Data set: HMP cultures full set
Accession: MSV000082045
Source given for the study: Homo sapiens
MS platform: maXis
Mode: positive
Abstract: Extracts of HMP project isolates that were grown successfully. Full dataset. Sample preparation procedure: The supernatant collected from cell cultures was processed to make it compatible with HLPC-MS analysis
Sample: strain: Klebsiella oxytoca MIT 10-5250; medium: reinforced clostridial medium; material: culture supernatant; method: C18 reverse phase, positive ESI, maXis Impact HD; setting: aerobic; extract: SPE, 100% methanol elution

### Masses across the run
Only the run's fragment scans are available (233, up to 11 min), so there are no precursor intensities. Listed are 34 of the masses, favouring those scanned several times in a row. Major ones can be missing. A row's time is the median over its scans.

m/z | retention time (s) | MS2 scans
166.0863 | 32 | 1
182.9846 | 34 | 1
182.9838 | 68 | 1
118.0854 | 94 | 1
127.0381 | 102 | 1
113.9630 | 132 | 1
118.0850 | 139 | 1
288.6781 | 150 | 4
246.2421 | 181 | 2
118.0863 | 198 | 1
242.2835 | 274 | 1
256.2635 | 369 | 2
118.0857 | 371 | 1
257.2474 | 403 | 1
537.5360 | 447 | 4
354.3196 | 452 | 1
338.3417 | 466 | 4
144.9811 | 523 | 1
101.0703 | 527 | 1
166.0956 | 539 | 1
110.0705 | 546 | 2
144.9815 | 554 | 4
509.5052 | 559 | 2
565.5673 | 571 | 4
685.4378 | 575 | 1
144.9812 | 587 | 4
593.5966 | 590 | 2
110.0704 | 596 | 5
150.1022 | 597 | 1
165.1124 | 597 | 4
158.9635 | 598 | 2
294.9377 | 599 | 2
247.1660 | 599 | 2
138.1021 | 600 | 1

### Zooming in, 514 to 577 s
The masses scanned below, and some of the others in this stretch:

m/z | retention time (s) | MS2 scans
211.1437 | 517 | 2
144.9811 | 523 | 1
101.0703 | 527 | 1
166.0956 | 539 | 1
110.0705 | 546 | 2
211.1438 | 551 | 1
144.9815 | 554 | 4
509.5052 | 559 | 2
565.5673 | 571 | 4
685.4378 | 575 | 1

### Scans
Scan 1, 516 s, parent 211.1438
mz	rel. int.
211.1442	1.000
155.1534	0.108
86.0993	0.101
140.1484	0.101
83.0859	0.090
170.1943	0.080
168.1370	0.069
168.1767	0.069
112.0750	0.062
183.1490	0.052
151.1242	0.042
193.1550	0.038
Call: C11H19N2O2+; most likely C11H18N2O2 as [M+H]+. No structure assigned.

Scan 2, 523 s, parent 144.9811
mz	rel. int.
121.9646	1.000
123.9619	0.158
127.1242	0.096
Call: Best ion formula, uncertain: C2H7ClO3P+. A better scan would help confirm this. Some main peaks are unassigned, so the spectrum may be mixed.

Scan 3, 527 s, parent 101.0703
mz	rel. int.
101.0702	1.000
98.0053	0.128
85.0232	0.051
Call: Best ion formula, uncertain: C4H9N2O+. A better scan would help confirm this.

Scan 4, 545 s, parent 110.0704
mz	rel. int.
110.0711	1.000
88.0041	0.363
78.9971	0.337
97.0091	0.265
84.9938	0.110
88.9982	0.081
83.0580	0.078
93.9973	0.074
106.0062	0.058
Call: C5H8N3+; most likely C5H7N3 as [M+H]+. No structure assigned.

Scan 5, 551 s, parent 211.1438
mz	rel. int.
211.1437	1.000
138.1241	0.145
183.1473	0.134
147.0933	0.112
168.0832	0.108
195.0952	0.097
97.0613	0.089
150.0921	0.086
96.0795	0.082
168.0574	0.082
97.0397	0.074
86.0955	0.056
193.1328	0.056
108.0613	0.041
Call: C11H19N2O2+; most likely C11H18N2O2 as [M+H]+. No structure assigned.

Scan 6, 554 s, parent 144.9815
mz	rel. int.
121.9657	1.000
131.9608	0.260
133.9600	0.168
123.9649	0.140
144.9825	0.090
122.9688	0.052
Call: Reads as inorganic or metal-containing ion.

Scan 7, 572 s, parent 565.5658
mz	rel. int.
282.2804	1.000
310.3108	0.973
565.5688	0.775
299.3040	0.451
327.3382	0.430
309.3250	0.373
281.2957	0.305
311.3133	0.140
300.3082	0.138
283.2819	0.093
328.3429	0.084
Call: Likely N-[2-(hexadecanoylamino)ethyl]octadecanamide, CCCCCCCCCCCCCCCCCC(=O)NCCNC(=O)CCCCCCCCCCCCCCC or a close isomer (C36H72N2O2, [M+H]+). Likely class: Fatty Acyls.
Peak assignments:
- 281.2957 = C18H37N2+
- 282.2804 = C18H36NO+
- 299.3040 = C18H39N2O+
- 309.3250 = C20H41N2+
- 310.3108 = C20H40NO+
- 327.3382 = C20H43N2O+
- 565.5688 = C36H73N2O2+ (precursor)

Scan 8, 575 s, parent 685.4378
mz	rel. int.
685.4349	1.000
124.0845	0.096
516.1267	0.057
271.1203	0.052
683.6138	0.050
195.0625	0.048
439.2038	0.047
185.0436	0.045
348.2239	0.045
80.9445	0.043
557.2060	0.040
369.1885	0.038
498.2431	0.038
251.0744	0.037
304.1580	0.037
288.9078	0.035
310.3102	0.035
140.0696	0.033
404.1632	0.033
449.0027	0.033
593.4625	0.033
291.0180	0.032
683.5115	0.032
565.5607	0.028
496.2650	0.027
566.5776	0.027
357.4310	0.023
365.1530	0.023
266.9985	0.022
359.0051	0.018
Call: Best ion formula, uncertain: C42H63NaO4P+. A better scan would help confirm this.

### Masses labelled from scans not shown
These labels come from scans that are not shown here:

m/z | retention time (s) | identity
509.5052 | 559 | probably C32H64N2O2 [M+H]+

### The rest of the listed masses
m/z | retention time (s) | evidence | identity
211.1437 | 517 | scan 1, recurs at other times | probably C11H18N2O2 [M+H]+ (perhaps background, or a peak's tail)
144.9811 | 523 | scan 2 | tentatively C2H7ClO3P+ (the spectrum may be mixed)
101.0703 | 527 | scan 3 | tentatively C4H9N2O+
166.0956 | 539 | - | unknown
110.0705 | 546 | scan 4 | probably C5H7N3 [M+H]+
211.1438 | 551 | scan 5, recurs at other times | probably C11H18N2O2 [M+H]+ (perhaps background, or a peak's tail)
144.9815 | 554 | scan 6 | probably an inorganic or metal-containing ion
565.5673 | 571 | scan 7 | likely N-[2-(hexadecanoylamino)ethyl]octadecanamide or an isomer, C36H72N2O2 [M+H]+, usually a lab contaminant
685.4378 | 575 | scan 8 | tentatively C42H63NaO4P+